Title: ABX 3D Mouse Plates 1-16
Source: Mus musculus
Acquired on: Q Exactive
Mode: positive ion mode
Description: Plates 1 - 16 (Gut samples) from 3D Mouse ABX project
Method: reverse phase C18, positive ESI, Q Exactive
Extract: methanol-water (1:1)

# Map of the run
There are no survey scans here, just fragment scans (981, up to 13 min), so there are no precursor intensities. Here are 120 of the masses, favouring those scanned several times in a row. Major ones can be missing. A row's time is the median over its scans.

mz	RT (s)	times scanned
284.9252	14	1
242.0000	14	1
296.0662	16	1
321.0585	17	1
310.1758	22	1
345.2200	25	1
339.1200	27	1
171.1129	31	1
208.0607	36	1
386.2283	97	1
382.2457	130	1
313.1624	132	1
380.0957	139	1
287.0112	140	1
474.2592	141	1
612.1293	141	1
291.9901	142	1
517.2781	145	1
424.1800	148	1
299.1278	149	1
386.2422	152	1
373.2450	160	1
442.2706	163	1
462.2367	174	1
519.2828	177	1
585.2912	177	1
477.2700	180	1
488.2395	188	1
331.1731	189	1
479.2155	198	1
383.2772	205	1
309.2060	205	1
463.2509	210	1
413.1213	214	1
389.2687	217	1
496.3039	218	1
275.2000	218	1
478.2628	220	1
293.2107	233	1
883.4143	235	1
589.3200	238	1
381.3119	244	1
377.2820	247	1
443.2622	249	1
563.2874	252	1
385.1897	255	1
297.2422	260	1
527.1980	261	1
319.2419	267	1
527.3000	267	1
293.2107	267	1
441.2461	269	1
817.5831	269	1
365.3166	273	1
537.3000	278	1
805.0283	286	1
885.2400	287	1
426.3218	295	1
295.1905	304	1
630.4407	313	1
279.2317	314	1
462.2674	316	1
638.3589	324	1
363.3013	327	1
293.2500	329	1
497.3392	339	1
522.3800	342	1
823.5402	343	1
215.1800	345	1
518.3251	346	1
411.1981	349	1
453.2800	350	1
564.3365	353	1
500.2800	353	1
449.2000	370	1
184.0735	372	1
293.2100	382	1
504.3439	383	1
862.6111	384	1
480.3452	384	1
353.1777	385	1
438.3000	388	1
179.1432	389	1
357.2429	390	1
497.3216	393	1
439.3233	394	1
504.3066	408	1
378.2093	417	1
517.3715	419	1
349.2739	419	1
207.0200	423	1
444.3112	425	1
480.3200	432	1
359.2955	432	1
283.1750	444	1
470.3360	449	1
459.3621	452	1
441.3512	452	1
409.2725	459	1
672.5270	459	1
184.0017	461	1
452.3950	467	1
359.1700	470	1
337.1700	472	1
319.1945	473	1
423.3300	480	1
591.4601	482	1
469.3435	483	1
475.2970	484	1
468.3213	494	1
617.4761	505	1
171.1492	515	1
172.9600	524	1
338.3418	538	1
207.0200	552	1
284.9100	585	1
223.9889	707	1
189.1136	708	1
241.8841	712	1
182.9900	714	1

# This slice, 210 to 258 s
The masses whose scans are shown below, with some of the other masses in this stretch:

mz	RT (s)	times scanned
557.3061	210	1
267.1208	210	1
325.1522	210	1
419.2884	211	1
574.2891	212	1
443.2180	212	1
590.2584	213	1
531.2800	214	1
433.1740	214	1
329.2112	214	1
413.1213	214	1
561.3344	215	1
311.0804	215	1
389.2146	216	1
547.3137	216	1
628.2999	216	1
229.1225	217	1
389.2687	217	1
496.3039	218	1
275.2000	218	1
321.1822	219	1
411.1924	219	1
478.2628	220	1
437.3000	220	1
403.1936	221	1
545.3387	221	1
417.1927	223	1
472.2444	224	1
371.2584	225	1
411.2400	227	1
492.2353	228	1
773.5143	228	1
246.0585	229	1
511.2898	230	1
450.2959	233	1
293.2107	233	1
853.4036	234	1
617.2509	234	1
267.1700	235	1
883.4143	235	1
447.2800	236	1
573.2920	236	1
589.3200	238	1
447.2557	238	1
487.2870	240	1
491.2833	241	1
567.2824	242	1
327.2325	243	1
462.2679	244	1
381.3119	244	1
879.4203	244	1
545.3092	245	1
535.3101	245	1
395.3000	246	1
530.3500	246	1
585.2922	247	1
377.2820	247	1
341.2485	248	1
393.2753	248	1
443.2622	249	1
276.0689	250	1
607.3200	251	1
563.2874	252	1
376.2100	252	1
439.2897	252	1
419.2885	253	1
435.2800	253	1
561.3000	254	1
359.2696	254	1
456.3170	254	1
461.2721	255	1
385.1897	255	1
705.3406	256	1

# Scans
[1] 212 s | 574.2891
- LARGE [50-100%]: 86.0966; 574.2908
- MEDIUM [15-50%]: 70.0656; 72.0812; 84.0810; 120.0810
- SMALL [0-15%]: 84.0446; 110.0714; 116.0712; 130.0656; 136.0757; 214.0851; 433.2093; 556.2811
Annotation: Neutral losses: H2O to 556.2811. By mass alone: 130.0656 C9H8N+, 120.0810 C8H10N+, 116.0712 C5H10NO2+, 110.0714 C5H8N3+, 86.0966 C5H12N+, 84.0810 C5H10N+, 84.0446 C4H6NO+, 72.0812 C4H10N+, 70.0656 C4H8N+. Commonly read as 120.0810 (phenylalanine immonium), 86.0966 (leucine or isoleucine immonium), 84.0810 (lysine or pipecolate immonium), though other structures fit. Tentative formulas, best first: C31H41N3NaO6+ 0.35. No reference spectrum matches.

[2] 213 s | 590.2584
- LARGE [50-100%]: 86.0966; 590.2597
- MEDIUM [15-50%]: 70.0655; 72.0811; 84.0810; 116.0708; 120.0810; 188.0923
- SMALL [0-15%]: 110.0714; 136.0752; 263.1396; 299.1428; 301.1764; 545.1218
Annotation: By mass alone: 120.0810 C8H10N+, 116.0708 C5H10NO2+, 110.0714 C5H8N3+, 86.0966 C5H12N+, 84.0810 C5H10N+, 72.0811 C4H10N+, 70.0655 C4H8N+. Commonly read as 120.0810 (phenylalanine immonium), 86.0966 (leucine or isoleucine immonium), 84.0810 (lysine or pipecolate immonium), though other structures fit. Formula: undetermined. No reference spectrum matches.

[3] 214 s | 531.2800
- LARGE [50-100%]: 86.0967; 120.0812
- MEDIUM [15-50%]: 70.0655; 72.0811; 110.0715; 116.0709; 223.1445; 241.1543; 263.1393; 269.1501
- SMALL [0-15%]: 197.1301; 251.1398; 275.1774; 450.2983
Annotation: Best ion formula, uncertain: C25H40N4NaO7+. This ion alone may not settle the call. Confidence 0.78.
Annotated peaks:
70.0655 C4H8N+
72.0811 C4H10N+
86.0967 C5H12N+
110.0715 C5H8N3+
116.0709 C5H10NO2+
120.0812 C8H10N+
223.1445 C12H19N2O2+
241.1543 C12H21N2O3+
251.1398 C13H19N2O3+
263.1393 C14H19N2O3+
269.1501 C13H21N2O4+
450.2983 C24H40N3O5+ (CNNaO2 lost)

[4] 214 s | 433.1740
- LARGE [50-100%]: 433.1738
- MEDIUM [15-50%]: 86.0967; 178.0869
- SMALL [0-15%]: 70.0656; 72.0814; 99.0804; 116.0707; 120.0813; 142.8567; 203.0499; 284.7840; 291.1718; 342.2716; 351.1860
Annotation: Best ion formula, uncertain: C23H26N2NaO5+. A better scan would help confirm this. Confidence 0.70.
Annotated peaks:
70.0656 C4H8N+
72.0814 C4H10N+
86.0967 C5H12N+
99.0804 C6H11O+
116.0707 C5H10NO2+
120.0813 C8H10N+
178.0869 C10H12NO2+
433.1738 C23H26N2NaO5+ (precursor)

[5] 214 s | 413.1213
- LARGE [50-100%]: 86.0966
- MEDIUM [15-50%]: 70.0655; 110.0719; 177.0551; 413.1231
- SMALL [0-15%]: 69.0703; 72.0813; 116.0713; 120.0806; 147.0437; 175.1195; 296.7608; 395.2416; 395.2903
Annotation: By mass alone: 116.0713 C5H10NO2+, 86.0966 C5H12N+, 72.0813 C4H10N+, 70.0655 C4H8N+, 69.0703 C5H9+. Commonly read as 86.0966 (leucine or isoleucine immonium), 70.0655 (proline immonium), though other structures fit. Formula: undetermined. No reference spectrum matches.

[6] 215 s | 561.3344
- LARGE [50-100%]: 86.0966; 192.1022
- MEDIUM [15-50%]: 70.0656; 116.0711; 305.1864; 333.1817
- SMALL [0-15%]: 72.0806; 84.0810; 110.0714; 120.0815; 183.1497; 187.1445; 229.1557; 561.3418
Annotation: By mass alone: 120.0815 C8H10N+, 116.0711 C5H10NO2+, 110.0714 C5H8N3+, 86.0966 C5H12N+, 72.0806 C4H10N+, 70.0656 C4H8N+. Commonly read as 86.0966 (leucine or isoleucine immonium), 70.0656 (proline immonium), though other structures fit. Formula: undetermined. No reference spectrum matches.

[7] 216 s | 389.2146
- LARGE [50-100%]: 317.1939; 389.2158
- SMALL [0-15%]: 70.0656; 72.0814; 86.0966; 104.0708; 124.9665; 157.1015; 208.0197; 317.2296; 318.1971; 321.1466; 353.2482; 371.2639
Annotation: By mass alone: 86.0966 C5H12N+. Formula: undetermined. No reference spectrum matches.

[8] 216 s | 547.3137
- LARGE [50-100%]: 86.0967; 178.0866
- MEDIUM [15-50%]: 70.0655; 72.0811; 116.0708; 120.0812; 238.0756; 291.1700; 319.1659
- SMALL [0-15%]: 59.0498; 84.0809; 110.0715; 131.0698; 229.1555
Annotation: C28H43N4O7+; most likely C28H42N4O7 as [M+H]+. No structure assigned. A better scan would help confirm this. Confidence 0.85.
Annotated peaks:
59.0498 C3H7O+
70.0655 C4H8N+
72.0811 C4H10N+
84.0809 C5H10N+
86.0967 C5H12N+
110.0715 C5H8N3+
116.0708 C5H10NO2+
120.0812 C8H10N+
131.0698 C6H11O3+
178.0866 C10H12NO2+
229.1555 C11H21N2O3+
291.1700 C16H23N2O3+
319.1659 C17H23N2O4+

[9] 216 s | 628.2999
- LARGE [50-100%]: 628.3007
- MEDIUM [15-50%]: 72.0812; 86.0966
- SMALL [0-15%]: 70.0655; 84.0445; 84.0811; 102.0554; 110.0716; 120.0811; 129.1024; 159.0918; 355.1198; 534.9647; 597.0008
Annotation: By mass alone: 159.0918 C10H11N2+, 129.1024 C6H13N2O+, 120.0811 C8H10N+, 110.0716 C5H8N3+, 102.0554 C4H8NO2+, 86.0966 C5H12N+, 84.0811 C5H10N+, 84.0445 C4H6NO+, 72.0812 C4H10N+, 70.0655 C4H8N+. Commonly read as 110.0716 (histidine immonium), 86.0966 (leucine or isoleucine immonium), 70.0655 (proline immonium), though other structures fit. Formula: undetermined. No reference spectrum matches.

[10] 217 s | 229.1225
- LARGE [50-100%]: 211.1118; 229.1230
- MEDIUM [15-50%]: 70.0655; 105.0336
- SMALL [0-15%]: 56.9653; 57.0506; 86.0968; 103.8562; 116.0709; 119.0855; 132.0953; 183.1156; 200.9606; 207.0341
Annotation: Neutral losses: H2O to 211.1118. By mass alone: 119.0855 C9H11+, 86.0968 C5H12N+, 70.0655 C4H8N+. Commonly read as 70.0655 (proline immonium), though other structures fit. Formula: undetermined. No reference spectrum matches.

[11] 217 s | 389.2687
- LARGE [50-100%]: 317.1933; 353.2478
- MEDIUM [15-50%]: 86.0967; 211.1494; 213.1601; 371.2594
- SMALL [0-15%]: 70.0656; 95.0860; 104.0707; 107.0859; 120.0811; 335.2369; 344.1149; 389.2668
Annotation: Neutral losses: H2O to 371.2594, 2 H2O to 353.2478, 3 H2O to 335.2369. By mass alone: 120.0811 C8H10N+, 107.0859 C8H11+, 104.0707 C4H10NO2+, 95.0860 C7H11+, 86.0967 C5H12N+, 70.0656 C4H8N+. Commonly read as 86.0967 (leucine or isoleucine immonium), though other structures fit. Formula: undetermined. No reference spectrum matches.

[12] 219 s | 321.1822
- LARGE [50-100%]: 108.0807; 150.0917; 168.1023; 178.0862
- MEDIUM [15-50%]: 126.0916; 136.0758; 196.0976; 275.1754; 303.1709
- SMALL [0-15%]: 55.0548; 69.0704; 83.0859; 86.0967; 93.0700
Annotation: C17H25N2O4+; most likely C17H24N2O4 as [M+H]+. No structure assigned. Confidence 0.90.
Annotated peaks:
55.0548 C4H7+
69.0704 C5H9+
83.0859 C6H11+
86.0967 C5H12N+
93.0700 C7H9+
108.0807 C7H10N+
126.0916 C7H12NO+
136.0758 C8H10NO+
150.0917 C9H12NO+
168.1023 C9H14NO2+
178.0862 C10H12NO2+
196.0976 C10H14NO3+
275.1754 C16H23N2O2+ (CH2O2 lost)
303.1709 C17H23N2O3+ (H2O lost)

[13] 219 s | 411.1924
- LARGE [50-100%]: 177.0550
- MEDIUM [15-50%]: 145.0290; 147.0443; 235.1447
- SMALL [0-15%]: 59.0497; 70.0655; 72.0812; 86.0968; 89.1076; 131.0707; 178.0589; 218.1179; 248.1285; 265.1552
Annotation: [M+H]+ of C23H26N2O5, probably COc1cc(C=CC(=O)NCCCCNC(=O)C=Cc2ccc(O)cc2)ccc1O. Confidence 0.72. Class: Cinnamic acids and derivatives.
Annotated peaks:
59.0497 C3H7O+
70.0655 C4H8N+
131.0707 C6H11O3+
145.0290 C9H5O2+
147.0443 C9H7O2+ coumaroyl acylium
177.0550 C10H9O3+ feruloyl acylium
218.1179 C13H16NO2+ (*CCCCNC(=O)C=Cc1ccc(O)cc1)
235.1447 C13H19N2O2+ (*NCCCCNC(=O)C=Cc1ccc(O)cc1)
265.1552 C14H21N2O3+
Structure candidates for C23H26N2O5 [M+H]+, most likely first:
COc1cc(C=CC(=O)NCCCCNC(=O)C=Cc2ccc(O)cc2)ccc1O (0.72)
Coumaroyl feruloylputrescine, COc1cc(C=CC(=O)N(CCCCN)C(=O)C=Cc2ccc(O)cc2)ccc1O (0.04)
something else (0.24)

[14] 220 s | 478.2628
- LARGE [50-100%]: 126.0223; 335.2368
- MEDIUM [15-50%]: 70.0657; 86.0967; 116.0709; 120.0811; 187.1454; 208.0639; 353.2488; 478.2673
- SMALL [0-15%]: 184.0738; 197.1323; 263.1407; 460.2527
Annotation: [M+H-2H2O]+ of C26H43NO7S; a weak lead is CC(CCC(=O)NCCS(=O)(=O)O)C1CCC2C3C(O)CC4CC(=O)CCC4(C)C3CC(O)C12C or something close to it. Confidence 0.57. Class: Steroids and steroid derivatives.
Annotated peaks:
70.0657 C4H8N+
86.0967 C5H12N+
116.0709 C5H10NO2+
120.0811 C8H10N+
126.0223 C2H8NO3S+
197.1323 C15H17+
208.0639 C7H14NO4S+
335.2368 C24H31O+
353.2488 C24H33O2+
460.2527 C26H38NO4S+ (H2O lost)
478.2673 C26H40NO5S+ (precursor)

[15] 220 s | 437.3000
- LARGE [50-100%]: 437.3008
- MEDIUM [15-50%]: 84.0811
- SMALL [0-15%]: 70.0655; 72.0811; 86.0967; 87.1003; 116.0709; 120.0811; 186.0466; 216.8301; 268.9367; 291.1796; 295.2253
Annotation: C22H42N2NaO5+; most likely C22H42N2O5 as [M+Na]+. No structure assigned. This ion alone may not settle the call. Confidence 0.73.
Annotated peaks:
70.0655 C4H8N+
72.0811 C4H10N+
84.0811 C5H10N+
86.0967 C5H12N+
116.0709 C5H10NO2+
120.0811 C8H10N+
295.2253 C16H32NaO3+
437.3008 C22H42N2NaO5+ (precursor)

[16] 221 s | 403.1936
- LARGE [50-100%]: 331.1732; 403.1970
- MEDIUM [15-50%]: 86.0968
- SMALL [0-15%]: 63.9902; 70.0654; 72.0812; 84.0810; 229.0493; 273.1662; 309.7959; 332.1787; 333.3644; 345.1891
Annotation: By mass alone: 86.0968 C5H12N+, 84.0810 C5H10N+, 72.0812 C4H10N+, 70.0654 C4H8N+. Commonly read as 86.0968 (leucine or isoleucine immonium), though other structures fit. Formula: undetermined. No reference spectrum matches.

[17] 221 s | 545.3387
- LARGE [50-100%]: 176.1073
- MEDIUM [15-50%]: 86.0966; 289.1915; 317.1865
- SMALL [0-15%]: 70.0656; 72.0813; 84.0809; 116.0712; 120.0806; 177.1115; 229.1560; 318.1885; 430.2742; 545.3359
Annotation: By mass alone: 116.0712 C5H10NO2+, 86.0966 C5H12N+, 70.0656 C4H8N+. Commonly read as 86.0966 (leucine or isoleucine immonium), though other structures fit. Formula: undetermined. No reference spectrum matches.

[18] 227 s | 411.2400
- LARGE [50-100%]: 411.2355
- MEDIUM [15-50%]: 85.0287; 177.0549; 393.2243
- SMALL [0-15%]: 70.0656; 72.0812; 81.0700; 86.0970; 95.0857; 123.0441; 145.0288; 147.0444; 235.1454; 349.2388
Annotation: By mass alone: 123.0441 C7H7O2+, 95.0857 C7H11+, 86.0970 C5H12N+, 85.0287 C4H5O2+, 81.0700 C6H9+, 72.0812 C4H10N+, 70.0656 C4H8N+. Commonly read as 86.0970 (leucine or isoleucine immonium), 70.0656 (proline immonium), though other structures fit. Formula: undetermined. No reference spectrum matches.

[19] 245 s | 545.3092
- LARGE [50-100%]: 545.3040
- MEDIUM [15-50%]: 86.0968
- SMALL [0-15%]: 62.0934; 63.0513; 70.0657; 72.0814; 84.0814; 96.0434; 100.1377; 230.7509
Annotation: By mass alone: 86.0968 C5H12N+, 84.0814 C5H10N+, 72.0814 C4H10N+, 70.0657 C4H8N+. Commonly read as 86.0968 (leucine or isoleucine immonium), 84.0814 (lysine or pipecolate immonium), 70.0657 (proline immonium), though other structures fit. Formula: undetermined. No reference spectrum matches.

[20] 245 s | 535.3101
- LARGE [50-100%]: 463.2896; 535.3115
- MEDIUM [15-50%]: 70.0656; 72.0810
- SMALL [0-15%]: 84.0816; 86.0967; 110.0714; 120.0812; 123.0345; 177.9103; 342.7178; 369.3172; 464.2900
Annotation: By mass alone: 120.0812 C8H10N+, 110.0714 C5H8N3+, 86.0967 C5H12N+, 84.0816 C5H10N+, 72.0810 C4H10N+, 70.0656 C4H8N+. Commonly read as 120.0812 (phenylalanine immonium), 86.0967 (leucine or isoleucine immonium), 70.0656 (proline immonium), though other structures fit. Formula: undetermined. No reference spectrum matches.

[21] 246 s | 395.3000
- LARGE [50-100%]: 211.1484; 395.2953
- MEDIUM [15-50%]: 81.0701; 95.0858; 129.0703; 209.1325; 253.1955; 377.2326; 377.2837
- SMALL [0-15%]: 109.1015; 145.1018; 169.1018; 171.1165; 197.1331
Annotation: By mass alone: 171.1165 C13H15+, 169.1018 C13H13+, 145.1018 C11H13+, 129.0703 C10H9+, 109.1015 C8H13+, 95.0858 C7H11+, 81.0701 C6H9+. Formula: undetermined. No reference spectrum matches.

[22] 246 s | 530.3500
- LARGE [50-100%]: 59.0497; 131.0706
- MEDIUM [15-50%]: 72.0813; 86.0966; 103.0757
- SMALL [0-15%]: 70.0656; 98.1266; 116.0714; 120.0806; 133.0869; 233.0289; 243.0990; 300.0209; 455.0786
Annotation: By mass alone: 133.0869 C6H13O3+, 131.0706 C6H11O3+, 120.0806 C8H10N+, 116.0714 C5H10NO2+, 103.0757 C5H11O2+, 86.0966 C5H12N+, 72.0813 C4H10N+, 70.0656 C4H8N+, 59.0497 C3H7O+. Commonly read as 86.0966 (leucine or isoleucine immonium), though other structures fit. Tentative formulas, best first: C28H52NO6S+ 0.16; C31H48NO6+ 0.15. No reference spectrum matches.

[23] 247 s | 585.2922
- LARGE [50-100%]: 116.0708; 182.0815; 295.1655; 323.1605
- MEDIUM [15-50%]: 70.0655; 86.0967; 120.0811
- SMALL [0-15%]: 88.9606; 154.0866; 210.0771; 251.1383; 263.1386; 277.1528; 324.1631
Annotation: C30H41N4O8+; most likely C30H40N4O8 as [M+H]+. No structure assigned. Confidence 0.76.
Annotated peaks:
70.0655 C4H8N+
86.0967 C5H12N+
116.0708 C5H10NO2+
120.0811 C8H10N+
154.0866 C8H12NO2+
182.0815 C9H12NO3+
210.0771 C10H12NO4+
263.1386 C14H19N2O3+
295.1655 C15H23N2O4+
323.1605 C16H23N2O5+

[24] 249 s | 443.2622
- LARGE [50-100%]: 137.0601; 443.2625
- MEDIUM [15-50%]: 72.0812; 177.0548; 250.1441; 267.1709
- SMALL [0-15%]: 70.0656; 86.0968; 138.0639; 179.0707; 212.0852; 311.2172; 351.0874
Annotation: Best ion formula, uncertain: C21H40NaO8+. This ion alone may not settle the call. Confidence 0.63.
Annotated peaks:
137.0601 C8H9O2+
177.0548 C10H9O3+
179.0707 C10H11O3+
443.2625 C21H40NaO8+ (precursor)

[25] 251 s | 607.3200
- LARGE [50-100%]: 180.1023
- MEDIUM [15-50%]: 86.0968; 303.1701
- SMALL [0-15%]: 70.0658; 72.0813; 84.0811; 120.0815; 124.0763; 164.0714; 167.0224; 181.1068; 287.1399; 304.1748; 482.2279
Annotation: By mass alone: 86.0968 C5H12N+, 84.0811 C5H10N+. Commonly read as 86.0968 (leucine or isoleucine immonium), though other structures fit. Formula: undetermined. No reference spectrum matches.

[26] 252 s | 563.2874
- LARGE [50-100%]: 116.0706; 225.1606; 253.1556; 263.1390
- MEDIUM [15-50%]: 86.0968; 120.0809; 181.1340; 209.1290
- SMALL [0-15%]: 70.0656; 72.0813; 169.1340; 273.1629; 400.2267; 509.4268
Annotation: C28H43N4O6S+; most likely C28H42N4O6S as [M+H]+. No structure assigned. Confidence 0.84.
Annotated peaks:
70.0656 C4H8N+
72.0813 C4H10N+
86.0968 C5H12N+
116.0706 C5H10NO2+
120.0809 C8H10N+
169.1340 C9H17N2O+
181.1340 C10H17N2O+
209.1290 C11H17N2O2+
225.1606 C12H21N2O2+
253.1556 C13H21N2O3+
263.1390 C14H19N2O3+
273.1629 C13H25N2O2S+

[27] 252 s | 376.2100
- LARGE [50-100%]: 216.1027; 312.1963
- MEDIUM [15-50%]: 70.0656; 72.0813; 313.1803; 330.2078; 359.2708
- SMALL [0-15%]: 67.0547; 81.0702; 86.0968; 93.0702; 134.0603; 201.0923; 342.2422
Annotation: Best ion formula, uncertain: C21H30NO5+. A better scan would help confirm this. Confidence 0.70.
Annotated peaks:
67.0547 C5H7+
70.0656 C4H8N+
72.0813 C4H10N+
81.0702 C6H9+
86.0968 C5H12N+
93.0702 C7H9+
134.0603 C8H8NO+
201.0923 C13H13O2+
216.1027 C13H14NO2+
312.1963 C20H26NO2+ (CH2O2 + H2O lost)
313.1803 C20H25O3+ (CH5NO2 lost)
330.2078 C20H28NO3+ (CH2O2 lost)

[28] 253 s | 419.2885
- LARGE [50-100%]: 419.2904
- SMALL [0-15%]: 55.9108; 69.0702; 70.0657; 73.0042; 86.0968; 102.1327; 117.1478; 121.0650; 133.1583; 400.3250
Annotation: Best ion formula, uncertain: C24H39N2O4+. A better scan would help confirm this. Confidence 0.74.
Annotated peaks:
69.0702 C5H9+
70.0657 C4H8N+
86.0968 C5H12N+
121.0650 C8H9O+
419.2904 C24H39N2O4+ (precursor)

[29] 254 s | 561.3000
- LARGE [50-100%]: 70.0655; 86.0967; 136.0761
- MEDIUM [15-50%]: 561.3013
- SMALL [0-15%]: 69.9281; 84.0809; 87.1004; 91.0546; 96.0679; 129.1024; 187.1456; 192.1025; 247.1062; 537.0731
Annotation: By mass alone: 136.0761 C8H10NO+, 129.1024 C6H13N2O+, 91.0546 C7H7+, 86.0967 C5H12N+, 84.0809 C5H10N+, 70.0655 C4H8N+. Commonly read as 136.0761 (tyrosine immonium), 86.0967 (leucine or isoleucine immonium), 70.0655 (proline immonium), though other structures fit. Tentative formulas, best first: C30H45N2O6S+ 0.13. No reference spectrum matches.

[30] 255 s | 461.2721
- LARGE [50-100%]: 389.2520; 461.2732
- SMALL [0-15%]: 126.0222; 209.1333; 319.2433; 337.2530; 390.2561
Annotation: C21H42NaO9+; most likely C21H42O9 as [M+Na]+. No structure assigned. A better scan would help confirm this. Confidence 0.72.
Annotated peaks:
389.2520 C18H38NaO7+ (C3H4O2 lost)
461.2732 C21H42NaO9+ (precursor)
Structure candidates for C21H42O9 [M+Na]+, most likely first:
CC(O)COC(C)COC(C)COC(C)COC(C)COC(C)COCCC(=O)O (0.17)
CC(O)COC(C)COC(C)COC(C)COC(C)COC(C)COC(C)C(=O)O (in silico) (0.08)
something else (0.75)

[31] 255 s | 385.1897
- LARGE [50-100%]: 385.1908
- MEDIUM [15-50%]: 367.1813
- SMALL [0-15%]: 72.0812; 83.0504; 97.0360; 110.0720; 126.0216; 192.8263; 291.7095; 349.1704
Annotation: Neutral losses: 2 H2O to 349.1704. By mass alone: 72.0812 C4H10N+. Tentative formulas, best first: C25H25N2O2+ 0.24. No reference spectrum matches.

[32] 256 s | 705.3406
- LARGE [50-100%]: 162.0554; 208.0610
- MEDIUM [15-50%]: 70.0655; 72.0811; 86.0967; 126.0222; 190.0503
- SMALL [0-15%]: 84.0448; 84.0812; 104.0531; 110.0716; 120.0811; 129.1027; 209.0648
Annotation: By mass alone: 129.1027 C6H13N2O+, 120.0811 C8H10N+, 110.0716 C5H8N3+, 86.0967 C5H12N+, 84.0812 C5H10N+, 84.0448 C4H6NO+, 72.0811 C4H10N+, 70.0655 C4H8N+. Commonly read as 86.0967 (leucine or isoleucine immonium), 70.0655 (proline immonium), though other structures fit. Formula: undetermined. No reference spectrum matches.

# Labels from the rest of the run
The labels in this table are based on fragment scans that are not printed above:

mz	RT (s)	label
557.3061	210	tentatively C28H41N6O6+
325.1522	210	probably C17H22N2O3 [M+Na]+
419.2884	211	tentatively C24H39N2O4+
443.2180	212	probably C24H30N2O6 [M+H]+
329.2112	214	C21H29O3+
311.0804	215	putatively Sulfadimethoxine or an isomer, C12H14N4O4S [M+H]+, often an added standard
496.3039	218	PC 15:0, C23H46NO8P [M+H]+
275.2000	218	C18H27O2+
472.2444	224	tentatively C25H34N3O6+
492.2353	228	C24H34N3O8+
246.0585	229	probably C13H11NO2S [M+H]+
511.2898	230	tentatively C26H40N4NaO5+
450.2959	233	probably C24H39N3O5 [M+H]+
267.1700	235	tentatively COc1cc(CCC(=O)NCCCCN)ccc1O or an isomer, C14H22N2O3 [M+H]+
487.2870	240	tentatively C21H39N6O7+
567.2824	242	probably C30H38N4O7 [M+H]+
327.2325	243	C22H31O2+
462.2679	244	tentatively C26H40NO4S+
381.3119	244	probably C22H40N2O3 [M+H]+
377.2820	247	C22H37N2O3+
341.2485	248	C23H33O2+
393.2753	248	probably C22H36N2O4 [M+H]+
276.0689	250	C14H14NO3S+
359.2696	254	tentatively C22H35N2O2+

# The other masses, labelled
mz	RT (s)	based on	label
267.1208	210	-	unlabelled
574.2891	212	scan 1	unlabelled
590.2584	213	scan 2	unlabelled
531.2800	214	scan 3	tentatively C25H40N4NaO7+
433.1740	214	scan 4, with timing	probably [M+Na]+ of the molecule that gives 411.1924 (C23H26N2O5)
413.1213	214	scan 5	unlabelled
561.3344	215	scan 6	unlabelled
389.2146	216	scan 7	unlabelled
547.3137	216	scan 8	probably C28H42N4O7 [M+H]+
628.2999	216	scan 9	unlabelled
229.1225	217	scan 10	unlabelled
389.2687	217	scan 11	unlabelled
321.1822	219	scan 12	probably C17H24N2O4 [M+H]+
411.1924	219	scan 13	likely COc1cc(C=CC(=O)NCCCCNC(=O)C=Cc2ccc(O)cc2)ccc1O, C23H26N2O5 [M+H]+
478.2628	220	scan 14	tentatively CC(CCC(=O)NCCS(=O)(=O)O)C1CCC2C3C(O)CC4CC(=O)CCC4(C)C3CC(O)C12C or an isomer, C26H43NO7S [M+H-2H2O]+
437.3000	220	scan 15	probably C22H42N2O5 [M+Na]+
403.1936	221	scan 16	unlabelled
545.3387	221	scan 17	unlabelled
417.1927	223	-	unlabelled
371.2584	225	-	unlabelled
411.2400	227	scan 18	unlabelled
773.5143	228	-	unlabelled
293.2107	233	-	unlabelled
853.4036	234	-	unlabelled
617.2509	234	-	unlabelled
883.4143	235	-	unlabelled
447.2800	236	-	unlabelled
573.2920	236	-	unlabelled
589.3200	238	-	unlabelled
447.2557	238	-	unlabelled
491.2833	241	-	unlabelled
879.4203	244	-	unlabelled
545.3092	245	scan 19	unlabelled
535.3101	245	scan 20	unlabelled
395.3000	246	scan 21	unlabelled
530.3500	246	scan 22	unlabelled
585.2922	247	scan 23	probably C30H40N4O8 [M+H]+
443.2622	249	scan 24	tentatively C21H40NaO8+
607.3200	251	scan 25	unlabelled
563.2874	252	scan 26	probably C28H42N4O6S [M+H]+
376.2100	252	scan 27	tentatively C21H30NO5+
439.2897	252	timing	probably [M+H]+ of the molecule that gives 461.2721 (C21H42O9)
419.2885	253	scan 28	tentatively C24H39N2O4+
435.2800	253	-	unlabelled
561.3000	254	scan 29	unlabelled
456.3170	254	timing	probably [M+NH4]+ of the molecule that gives 461.2721 (C21H42O9)
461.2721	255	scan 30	probably C21H42O9 [M+Na]+
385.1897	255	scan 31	unlabelled
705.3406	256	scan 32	unlabelled

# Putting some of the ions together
- At 219 s, 2 masses probably come from one molecule, likely COc1cc(C=CC(=O)NCCCCNC(=O)C=Cc2ccc(O)cc2)ccc1O (C23H26N2O5): 411.1924 [M+H]+ and 433.1740 [M+Na]+.
- At 255 s, 3 masses probably come from one molecule, C21H42O9: 461.2721 [M+Na]+, 439.2897 [M+H]+ and 456.3170 [M+NH4]+.